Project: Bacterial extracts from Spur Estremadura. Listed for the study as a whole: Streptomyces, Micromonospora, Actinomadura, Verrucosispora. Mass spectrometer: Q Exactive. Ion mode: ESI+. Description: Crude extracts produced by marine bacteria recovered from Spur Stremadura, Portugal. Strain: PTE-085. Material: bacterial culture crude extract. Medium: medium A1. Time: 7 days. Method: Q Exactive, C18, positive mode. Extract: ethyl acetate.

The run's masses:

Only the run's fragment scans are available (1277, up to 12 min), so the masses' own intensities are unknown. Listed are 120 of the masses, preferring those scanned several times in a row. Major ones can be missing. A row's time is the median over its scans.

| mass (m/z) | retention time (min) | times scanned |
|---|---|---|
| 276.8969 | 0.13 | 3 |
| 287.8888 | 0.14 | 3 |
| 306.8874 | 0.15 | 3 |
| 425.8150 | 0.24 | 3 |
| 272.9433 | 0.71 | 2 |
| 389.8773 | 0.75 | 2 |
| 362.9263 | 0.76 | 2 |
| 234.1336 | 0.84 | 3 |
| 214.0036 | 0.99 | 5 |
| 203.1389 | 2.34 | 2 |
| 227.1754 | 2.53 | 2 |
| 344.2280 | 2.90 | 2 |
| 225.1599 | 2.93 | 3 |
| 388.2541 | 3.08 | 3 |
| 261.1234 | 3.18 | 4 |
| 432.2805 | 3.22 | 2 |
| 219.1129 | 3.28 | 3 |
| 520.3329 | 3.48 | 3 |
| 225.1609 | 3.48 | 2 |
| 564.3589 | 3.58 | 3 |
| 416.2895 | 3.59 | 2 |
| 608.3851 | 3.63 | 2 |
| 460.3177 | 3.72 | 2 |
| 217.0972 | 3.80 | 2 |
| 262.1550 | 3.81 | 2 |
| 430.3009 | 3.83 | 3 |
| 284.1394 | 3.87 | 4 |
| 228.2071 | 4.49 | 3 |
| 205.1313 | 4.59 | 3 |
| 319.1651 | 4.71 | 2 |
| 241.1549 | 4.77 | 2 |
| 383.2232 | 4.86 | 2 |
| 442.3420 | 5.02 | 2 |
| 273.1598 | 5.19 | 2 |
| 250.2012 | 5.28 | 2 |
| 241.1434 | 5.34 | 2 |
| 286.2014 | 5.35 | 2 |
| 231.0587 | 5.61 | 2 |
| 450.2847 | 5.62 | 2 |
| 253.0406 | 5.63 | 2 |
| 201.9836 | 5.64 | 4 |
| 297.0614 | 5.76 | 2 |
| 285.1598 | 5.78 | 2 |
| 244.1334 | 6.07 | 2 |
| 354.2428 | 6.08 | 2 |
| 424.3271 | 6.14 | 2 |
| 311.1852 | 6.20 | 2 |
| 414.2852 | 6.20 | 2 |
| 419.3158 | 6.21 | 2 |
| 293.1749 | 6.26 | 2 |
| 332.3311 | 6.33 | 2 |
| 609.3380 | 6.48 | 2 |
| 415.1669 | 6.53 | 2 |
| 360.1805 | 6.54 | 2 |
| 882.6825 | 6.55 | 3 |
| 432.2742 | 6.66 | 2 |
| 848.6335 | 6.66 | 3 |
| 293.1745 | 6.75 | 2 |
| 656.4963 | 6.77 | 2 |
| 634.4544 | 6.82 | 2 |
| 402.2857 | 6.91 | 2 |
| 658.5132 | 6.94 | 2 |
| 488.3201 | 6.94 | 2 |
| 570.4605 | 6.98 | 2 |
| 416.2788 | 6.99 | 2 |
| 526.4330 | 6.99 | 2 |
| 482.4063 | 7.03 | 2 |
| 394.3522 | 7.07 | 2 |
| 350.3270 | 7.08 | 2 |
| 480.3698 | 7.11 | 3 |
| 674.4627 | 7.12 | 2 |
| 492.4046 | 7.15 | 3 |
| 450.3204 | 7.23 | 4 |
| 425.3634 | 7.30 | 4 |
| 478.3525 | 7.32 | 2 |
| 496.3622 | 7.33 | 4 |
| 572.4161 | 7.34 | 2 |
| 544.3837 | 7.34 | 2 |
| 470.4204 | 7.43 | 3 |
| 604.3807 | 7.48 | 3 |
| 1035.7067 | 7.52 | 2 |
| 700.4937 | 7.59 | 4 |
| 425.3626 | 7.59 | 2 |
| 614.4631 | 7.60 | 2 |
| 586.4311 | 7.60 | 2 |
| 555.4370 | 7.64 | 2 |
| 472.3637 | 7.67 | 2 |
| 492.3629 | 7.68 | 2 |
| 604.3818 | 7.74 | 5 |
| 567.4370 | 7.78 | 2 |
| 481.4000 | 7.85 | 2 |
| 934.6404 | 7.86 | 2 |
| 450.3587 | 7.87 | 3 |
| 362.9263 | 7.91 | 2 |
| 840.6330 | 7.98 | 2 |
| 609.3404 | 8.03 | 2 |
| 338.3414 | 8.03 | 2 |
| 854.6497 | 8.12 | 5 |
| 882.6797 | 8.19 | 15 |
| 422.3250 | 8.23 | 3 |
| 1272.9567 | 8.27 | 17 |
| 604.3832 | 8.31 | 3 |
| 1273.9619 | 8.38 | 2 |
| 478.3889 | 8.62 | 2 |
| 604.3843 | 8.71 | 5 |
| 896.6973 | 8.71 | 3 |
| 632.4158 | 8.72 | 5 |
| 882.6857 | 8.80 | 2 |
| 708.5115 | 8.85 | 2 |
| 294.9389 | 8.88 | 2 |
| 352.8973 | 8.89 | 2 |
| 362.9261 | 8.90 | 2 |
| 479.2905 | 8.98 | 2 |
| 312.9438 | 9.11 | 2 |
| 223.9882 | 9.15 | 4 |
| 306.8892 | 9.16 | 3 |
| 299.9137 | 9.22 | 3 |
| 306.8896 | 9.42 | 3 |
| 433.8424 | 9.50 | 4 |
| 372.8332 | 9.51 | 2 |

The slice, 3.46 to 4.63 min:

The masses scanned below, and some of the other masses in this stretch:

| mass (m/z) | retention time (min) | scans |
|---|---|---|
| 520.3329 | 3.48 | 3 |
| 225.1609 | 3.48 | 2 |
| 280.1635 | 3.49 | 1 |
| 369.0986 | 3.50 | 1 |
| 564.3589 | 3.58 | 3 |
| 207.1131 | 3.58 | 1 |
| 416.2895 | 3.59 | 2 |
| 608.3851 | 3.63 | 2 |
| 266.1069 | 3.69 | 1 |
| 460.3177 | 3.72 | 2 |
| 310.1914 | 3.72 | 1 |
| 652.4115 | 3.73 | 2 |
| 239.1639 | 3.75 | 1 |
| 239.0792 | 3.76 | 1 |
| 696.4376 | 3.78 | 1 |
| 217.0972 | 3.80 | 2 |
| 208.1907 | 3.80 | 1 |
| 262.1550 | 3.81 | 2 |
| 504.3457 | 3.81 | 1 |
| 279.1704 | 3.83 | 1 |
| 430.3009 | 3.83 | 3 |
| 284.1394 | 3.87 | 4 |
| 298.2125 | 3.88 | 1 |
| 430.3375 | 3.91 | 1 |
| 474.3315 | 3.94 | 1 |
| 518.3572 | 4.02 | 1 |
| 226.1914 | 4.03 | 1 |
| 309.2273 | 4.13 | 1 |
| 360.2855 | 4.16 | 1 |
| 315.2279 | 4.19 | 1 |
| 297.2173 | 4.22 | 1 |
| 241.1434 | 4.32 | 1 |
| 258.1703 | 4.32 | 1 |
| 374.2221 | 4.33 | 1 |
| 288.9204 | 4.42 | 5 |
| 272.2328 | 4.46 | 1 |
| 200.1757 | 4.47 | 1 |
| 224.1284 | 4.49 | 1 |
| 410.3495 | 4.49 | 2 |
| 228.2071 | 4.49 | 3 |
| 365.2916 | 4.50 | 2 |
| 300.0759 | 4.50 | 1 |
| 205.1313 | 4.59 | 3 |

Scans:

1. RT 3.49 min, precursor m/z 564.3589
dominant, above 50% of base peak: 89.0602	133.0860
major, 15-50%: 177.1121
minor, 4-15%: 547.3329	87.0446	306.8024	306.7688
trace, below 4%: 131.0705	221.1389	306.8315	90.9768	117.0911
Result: Tentative: dodecaethylene glycol (C24H50O13, [M+NH4]+), OCCOCCOCCOCCOCCOCCOCCOCCOCCOCCOCCOCCO, or a close isomer.
Peak assignments: 547.3329: C24H51O13+; 221.1389: C10H21O5+; 177.1121: C8H17O4+; 133.0860: C6H13O3+; 131.0705: C6H11O3+; 117.0911: C6H13O2+; 89.0602: C4H9O2+; 87.0446: C4H7O2+

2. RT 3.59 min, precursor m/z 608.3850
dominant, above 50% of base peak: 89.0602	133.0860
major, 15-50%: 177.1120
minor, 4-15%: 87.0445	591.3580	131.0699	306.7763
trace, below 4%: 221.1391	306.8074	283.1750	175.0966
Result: Tentative: HO-PEG13-OH (C26H54O14, [M+NH4]+), OCCOCCOCCOCCOCCOCCOCCOCCOCCOCCOCCOCCOCCO, or a close isomer.
Peak assignments: 221.1391: C10H21O5+; 177.1120: C8H17O4+; 133.0860: C6H13O3+; 89.0602: C4H9O2+; 87.0445: C4H7O2+

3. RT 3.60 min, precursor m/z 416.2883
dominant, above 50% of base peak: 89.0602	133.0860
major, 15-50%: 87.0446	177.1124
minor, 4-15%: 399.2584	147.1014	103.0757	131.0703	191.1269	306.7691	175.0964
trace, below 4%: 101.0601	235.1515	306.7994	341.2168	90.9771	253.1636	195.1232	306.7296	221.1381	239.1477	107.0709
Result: Ion C18H42NO9+, likely [M+NH4]+ of C18H38O9; structure open. Class: Organooxygen compounds.
Structure candidates for C18H38O9 [M+NH4]+, most likely first: CC(O)COC(C)COCCOCCOCCOCCOCCOCCO (in silico) 13%; COCCOCCOCCOCCOCCOCCOCCOCCCO 5%; COCCOCCOCCOCCOCCOCCOCCOCCOC 5%; CC(CO)OCC(C)OCCOCCOCCOCCOCCOCCO (in silico) 3%; not listed 74%
Peak assignments: 399.2584: C18H39O9+; 191.1269: C9H19O4+; 177.1124: C8H17O4+; 175.0964: C8H15O4+; 147.1014: C7H15O3+; 133.0860: C6H13O3+; 131.0703: C6H11O3+; 103.0757: C5H11O2+; 89.0602: C4H9O2+; 87.0446: C4H7O2+

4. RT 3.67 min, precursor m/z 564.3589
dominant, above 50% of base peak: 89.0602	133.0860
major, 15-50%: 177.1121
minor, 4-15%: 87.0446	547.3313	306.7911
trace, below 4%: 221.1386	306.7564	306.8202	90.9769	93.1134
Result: [M+NH4]+ of C24H50O13. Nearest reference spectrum dodecaethylene glycol, C(COCCOCCOCCOCCOCCOCCOCCOCCOCCOCCO)OCCO; the fit is partial, so an isomer is as likely.
Peak assignments: 547.3313: C24H51O13+; 221.1386: C10H21O5+; 177.1121: C8H17O4+; 133.0860: C6H13O3+; 89.0602: C4H9O2+; 87.0446: C4H7O2+

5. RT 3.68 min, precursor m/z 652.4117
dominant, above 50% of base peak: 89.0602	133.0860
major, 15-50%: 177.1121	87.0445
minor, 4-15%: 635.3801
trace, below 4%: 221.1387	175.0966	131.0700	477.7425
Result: Tentative: HO-PEG14-OH (C28H58O15, [M+NH4]+), OCCOCCOCCOCCOCCOCCOCCOCCOCCOCCOCCOCCOCCOCCO, or a close isomer.
Peak assignments: 221.1387: C10H21O5+; 177.1121: C8H17O4+; 175.0966: C8H15O4+; 133.0860: C6H13O3+; 131.0700: C6H11O3+; 89.0602: C4H9O2+; 87.0445: C4H7O2+

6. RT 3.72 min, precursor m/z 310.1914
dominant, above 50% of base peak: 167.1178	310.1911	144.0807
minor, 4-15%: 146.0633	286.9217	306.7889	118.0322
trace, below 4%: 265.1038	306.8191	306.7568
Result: Tentative composition C19H24N3O+. This ion alone may not settle the call.
Peak assignments: 310.1911: C19H24N3O+ precursor; 167.1178: C9H15N2O+; 144.0807: C10H10N+

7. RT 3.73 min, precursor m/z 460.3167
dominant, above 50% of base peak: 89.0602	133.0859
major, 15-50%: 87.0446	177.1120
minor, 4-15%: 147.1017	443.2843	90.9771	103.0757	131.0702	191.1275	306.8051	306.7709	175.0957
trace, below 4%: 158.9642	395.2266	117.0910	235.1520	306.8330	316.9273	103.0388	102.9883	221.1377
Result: Small ions: 89.0602 C4H9O2+, 87.0446 C4H7O2+.

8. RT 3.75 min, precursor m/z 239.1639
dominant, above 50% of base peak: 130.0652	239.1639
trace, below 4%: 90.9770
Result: Tentative composition C14H23O3+. This ion alone may not settle the call. Much of the strong signal is not assigned to this ion.

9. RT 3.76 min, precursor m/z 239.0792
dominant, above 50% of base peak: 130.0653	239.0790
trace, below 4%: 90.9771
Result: [M+Na]+ of C12H12N2O2; best candidate, uncertain: N-Acetyl-beta-oxotryptamine, CC(=O)NCC(=O)c1c[nH]c2ccccc12. This ion alone may not settle the call.
Peak assignments: 239.0790: C12H12N2NaO2+ precursor; 130.0653: C9H8N+

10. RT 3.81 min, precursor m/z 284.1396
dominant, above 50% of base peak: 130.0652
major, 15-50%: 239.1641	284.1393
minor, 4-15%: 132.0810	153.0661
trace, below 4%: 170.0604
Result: cyclo(L-Trp-L-Pro), O=C1NC(Cc2c[nH]c3ccccc23)C(=O)N2CCCC12 or a close isomer (C16H17N3O2, [M+H]+). Class: Carboxylic acids and derivatives.
Peak assignments: 284.1393: C16H18N3O2+ precursor; 153.0661: C7H9N2O2+; 132.0810: C9H10N+; 130.0652: C9H8N+

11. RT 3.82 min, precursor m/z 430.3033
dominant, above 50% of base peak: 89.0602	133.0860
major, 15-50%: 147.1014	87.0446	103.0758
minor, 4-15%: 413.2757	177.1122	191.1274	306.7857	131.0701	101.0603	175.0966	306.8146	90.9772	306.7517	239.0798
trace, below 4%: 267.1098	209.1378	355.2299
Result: Ion C19H44NO9+, likely [M+NH4]+ of C19H40O9; structure open.
Peak assignments: 413.2757: C19H41O9+; 191.1274: C9H19O4+; 177.1122: C8H17O4+; 175.0966: C8H15O4+; 147.1014: C7H15O3+; 133.0860: C6H13O3+; 131.0701: C6H11O3+; 103.0758: C5H11O2+; 101.0603: C5H9O2+; 89.0602: C4H9O2+; 87.0446: C4H7O2+

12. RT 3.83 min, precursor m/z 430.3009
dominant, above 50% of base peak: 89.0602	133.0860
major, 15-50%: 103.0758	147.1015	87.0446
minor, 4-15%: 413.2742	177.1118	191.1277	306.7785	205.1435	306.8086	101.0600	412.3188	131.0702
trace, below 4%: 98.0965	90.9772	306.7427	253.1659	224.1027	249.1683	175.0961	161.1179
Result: Ion C19H44NO9+, likely [M+NH4]+ of C19H40O9; structure open. Class: Organooxygen compounds.
Peak assignments: 413.2742: C19H41O9+; 205.1435: C10H21O4+; 191.1277: C9H19O4+; 177.1118: C8H17O4+; 147.1015: C7H15O3+; 133.0860: C6H13O3+; 131.0702: C6H11O3+; 103.0758: C5H11O2+; 101.0600: C5H9O2+; 89.0602: C4H9O2+; 87.0446: C4H7O2+

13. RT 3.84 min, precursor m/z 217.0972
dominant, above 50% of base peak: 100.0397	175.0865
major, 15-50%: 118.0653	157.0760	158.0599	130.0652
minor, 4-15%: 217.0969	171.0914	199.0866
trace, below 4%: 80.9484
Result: Comes out with scan 9, and together they fit one molecule, C12H12N2O2, as [M+Na]+ there and [M+H]+ here. So this ion is probably C12H13N2O2+.
Peak assignments: 217.0969: C12H13N2O2+ precursor; 199.0866: C12H11N2O+; 175.0865: C10H11N2O+; 171.0914: C11H11N2+; 158.0599: C10H8NO+; 157.0760: C10H9N2+; 130.0652: C9H8N+; 118.0653: C8H8N+; 100.0397: C4H6NO2+

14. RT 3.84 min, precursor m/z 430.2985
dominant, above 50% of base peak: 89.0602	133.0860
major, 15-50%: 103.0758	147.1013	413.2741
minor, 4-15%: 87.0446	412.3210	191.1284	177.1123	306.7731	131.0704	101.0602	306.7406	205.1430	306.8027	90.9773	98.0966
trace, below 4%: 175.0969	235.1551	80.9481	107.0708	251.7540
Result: Ion C19H44NO9+, likely [M+NH4]+ of C19H40O9; structure open. Class: Organooxygen compounds.
Peak assignments: 413.2741: C19H41O9+; 205.1430: C10H21O4+; 191.1284: C9H19O4+; 177.1123: C8H17O4+; 147.1013: C7H15O3+; 133.0860: C6H13O3+; 131.0704: C6H11O3+; 103.0758: C5H11O2+; 101.0602: C5H9O2+; 89.0602: C4H9O2+; 87.0446: C4H7O2+

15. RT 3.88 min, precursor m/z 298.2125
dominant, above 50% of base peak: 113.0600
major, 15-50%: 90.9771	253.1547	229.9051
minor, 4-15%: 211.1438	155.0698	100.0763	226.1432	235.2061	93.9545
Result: Precursor loses C2H7N to 253.1547. Formula candidates: C15H28N3O3+ 0.50. If right, neutral C15H27N3O3, [M+H]+. Assuming C15H28N3O3+: fragments: 253.1547 C13H21N2O3+, 226.1432 C12H20NO3+, 211.1438 C11H19N2O2+, 155.0698 C8H11O3+, 113.0600 C6H9O2+, 100.0763 C5H10NO+.

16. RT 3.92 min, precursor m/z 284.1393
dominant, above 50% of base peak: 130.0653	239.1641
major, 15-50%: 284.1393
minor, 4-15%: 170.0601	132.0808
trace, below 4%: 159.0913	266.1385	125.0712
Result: cyclo(L-Trp-L-Pro), O=C1NC(Cc2c[nH]c3ccccc23)C(=O)N2CCCC12 or a close isomer (C16H17N3O2, [M+H]+). Class: Carboxylic acids and derivatives.
Peak assignments: 284.1393: C16H18N3O2+ precursor; 170.0601: C11H8NO+; 132.0808: C9H10N+; 130.0653: C9H8N+

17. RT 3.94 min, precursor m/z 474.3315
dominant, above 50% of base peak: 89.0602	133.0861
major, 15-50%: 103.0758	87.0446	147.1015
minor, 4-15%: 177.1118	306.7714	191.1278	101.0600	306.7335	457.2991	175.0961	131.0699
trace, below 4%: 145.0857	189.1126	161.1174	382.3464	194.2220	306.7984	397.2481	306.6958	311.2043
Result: Ion C21H48NO10+, likely [M+NH4]+ of C21H44O10; structure open. Class: Organooxygen compounds.
Structure candidates for C21H44O10 [M+NH4]+, most likely first: CCOCCOCCOCCOCCOCCOCCOCCOCCOCCOC 12%; not listed 88%
Peak assignments: 457.2991: C21H45O10+; 191.1278: C9H19O4+; 177.1118: C8H17O4+; 175.0961: C8H15O4+; 147.1015: C7H15O3+; 133.0861: C6H13O3+; 131.0699: C6H11O3+; 103.0758: C5H11O2+; 101.0600: C5H9O2+; 89.0602: C4H9O2+; 87.0446: C4H7O2+

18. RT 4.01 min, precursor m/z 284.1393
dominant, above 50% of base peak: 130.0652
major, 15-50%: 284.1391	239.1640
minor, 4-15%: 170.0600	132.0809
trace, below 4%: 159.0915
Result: Level 2: cyclo(L-Trp-L-Pro) | C16H17N3O2 | [M+H]+ | O=C1NC(Cc2c[nH]c3ccccc23)C(=O)N2CCCC12. Class: Organic acids and derivatives / Carboxylic acids and derivatives.
Peak assignments: 284.1391: C16H18N3O2+ precursor; 170.0600: C11H8NO+; 159.0915: C10H11N2+ tryptophan immonium; 132.0809: C9H10N+ (piece *Cc1c[nH]c2ccccc12); 130.0652: C9H8N+ indolylmethyl (quinolinium)

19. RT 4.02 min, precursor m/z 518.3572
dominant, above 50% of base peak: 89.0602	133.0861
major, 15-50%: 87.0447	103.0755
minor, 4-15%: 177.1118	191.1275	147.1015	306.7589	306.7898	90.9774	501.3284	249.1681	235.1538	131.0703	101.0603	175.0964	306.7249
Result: Ion C23H52NO11+, likely [M+NH4]+ of C23H48O11; structure open. Class: Organooxygen compounds.
Peak assignments: 501.3284: C23H49O11+; 249.1681: C12H25O5+; 235.1538: C11H23O5+; 191.1275: C9H19O4+; 177.1118: C8H17O4+; 175.0964: C8H15O4+; 147.1015: C7H15O3+; 133.0861: C6H13O3+; 131.0703: C6H11O3+; 103.0755: C5H11O2+; 101.0603: C5H9O2+; 89.0602: C4H9O2+; 87.0447: C4H7O2+

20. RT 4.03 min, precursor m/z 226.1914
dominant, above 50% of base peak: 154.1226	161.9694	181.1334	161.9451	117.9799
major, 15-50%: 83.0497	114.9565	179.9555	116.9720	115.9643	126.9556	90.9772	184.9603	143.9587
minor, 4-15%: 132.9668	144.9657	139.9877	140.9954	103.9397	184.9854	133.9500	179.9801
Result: Tentative composition C12H24N3O+. This ion alone may not settle the call. Much of the strong signal is not assigned to this ion.

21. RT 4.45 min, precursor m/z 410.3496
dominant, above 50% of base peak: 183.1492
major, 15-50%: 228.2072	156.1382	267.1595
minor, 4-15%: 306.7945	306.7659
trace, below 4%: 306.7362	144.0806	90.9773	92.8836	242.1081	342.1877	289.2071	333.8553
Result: Unassigned.

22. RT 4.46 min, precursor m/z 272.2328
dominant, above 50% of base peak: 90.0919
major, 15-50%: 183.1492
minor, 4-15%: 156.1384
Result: Formula candidates: C14H30N3O2+ 0.53. If right, neutral C14H29N3O2, [M+H]+. Assuming C14H30N3O2+: peaks explained: 183.1492 C10H19N2O+, 156.1384 C9H18NO+, 90.0919 C4H12NO+.

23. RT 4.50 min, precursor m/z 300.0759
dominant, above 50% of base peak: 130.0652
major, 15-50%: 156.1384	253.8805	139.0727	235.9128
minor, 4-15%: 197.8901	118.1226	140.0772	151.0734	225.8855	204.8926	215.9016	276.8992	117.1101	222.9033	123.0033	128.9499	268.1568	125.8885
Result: Small ions: 130.0652 C9H8N+, 118.1226 C6H16NO+.

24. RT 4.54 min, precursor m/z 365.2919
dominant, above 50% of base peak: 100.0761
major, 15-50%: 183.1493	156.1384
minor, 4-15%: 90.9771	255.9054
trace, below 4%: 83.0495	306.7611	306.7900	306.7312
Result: Formula candidates: C20H37N4O2+ 0.27.

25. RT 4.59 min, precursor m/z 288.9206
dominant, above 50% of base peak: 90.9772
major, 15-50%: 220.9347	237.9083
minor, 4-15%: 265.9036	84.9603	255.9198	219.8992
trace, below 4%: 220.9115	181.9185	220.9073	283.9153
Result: Reads as inorganic or metal-containing ion.

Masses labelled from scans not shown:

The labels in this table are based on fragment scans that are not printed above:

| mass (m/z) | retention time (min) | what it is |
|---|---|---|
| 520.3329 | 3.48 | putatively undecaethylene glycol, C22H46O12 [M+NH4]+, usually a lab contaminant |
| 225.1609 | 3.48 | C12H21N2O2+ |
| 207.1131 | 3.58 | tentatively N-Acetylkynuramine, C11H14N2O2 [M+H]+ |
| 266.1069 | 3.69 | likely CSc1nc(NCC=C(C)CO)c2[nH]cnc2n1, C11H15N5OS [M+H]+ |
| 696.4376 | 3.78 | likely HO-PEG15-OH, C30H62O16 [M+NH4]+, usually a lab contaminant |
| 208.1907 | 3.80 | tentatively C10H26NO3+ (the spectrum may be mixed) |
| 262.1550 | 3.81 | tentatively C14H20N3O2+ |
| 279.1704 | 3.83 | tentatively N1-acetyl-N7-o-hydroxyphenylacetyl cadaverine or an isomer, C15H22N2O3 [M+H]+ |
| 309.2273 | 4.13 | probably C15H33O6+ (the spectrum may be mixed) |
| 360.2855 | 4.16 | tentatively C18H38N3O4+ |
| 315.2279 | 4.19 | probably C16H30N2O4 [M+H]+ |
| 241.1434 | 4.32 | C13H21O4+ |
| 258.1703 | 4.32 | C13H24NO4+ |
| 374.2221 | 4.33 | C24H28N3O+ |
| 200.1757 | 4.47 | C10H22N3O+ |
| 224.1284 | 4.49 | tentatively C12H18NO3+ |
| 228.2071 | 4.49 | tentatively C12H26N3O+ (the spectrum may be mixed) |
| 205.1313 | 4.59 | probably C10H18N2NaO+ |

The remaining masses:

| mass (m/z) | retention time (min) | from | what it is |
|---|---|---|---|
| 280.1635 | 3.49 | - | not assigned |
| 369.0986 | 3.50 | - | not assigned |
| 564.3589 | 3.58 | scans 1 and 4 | tentatively dodecaethylene glycol or an isomer, C24H50O13 [M+NH4]+, usually a lab contaminant |
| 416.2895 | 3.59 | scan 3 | probably C18H38O9 [M+NH4]+ |
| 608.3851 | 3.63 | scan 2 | tentatively HO-PEG13-OH or an isomer, C26H54O14 [M+NH4]+, usually a lab contaminant |
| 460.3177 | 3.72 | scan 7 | not assigned |
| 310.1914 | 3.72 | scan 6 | tentatively C19H24N3O+ |
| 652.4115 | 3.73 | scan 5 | tentatively HO-PEG14-OH or an isomer, C28H58O15 [M+NH4]+, usually a lab contaminant |
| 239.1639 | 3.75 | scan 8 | tentatively C14H23O3+ (the spectrum may be mixed) |
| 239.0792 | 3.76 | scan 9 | tentatively N-Acetyl-beta-oxotryptamine, C12H12N2O2 [M+Na]+ |
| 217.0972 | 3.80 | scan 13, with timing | probably [M+H]+ of the molecule that gives 239.0792 (tentatively N-Acetyl-beta-oxotryptamine) |
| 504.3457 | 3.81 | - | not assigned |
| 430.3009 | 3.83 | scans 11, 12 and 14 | probably C19H40O9 [M+NH4]+ |
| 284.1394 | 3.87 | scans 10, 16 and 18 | cyclo(L-Trp-L-Pro) or an isomer, C16H17N3O2 [M+H]+ |
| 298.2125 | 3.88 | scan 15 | not assigned |
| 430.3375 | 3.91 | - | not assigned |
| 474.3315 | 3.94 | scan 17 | probably C21H44O10 [M+NH4]+ |
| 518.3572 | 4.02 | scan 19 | probably C23H48O11 [M+NH4]+ |
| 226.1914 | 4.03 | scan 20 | tentatively C12H24N3O+ (the spectrum may be mixed) |
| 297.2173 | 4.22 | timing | probably [M+H-H2O]+ of the molecule that gives 315.2279 (C16H30N2O4) |
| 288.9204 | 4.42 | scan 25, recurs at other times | probably an inorganic or metal-containing ion (perhaps background, or a peak's tail) |
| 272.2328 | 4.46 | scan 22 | not assigned |
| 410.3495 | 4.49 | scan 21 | not assigned |
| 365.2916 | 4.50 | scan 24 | not assigned |
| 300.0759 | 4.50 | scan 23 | not assigned |

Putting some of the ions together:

- At 3.76 min, 2 masses probably come from one molecule, tentatively N-Acetyl-beta-oxotryptamine (C12H12N2O2): 239.0792 [M+Na]+ and 217.0972 [M+H]+.
- At 4.19 min, 2 masses probably come from one molecule, C16H30N2O4: 315.2279 [M+H]+ and 297.2173 [M+H-H2O]+.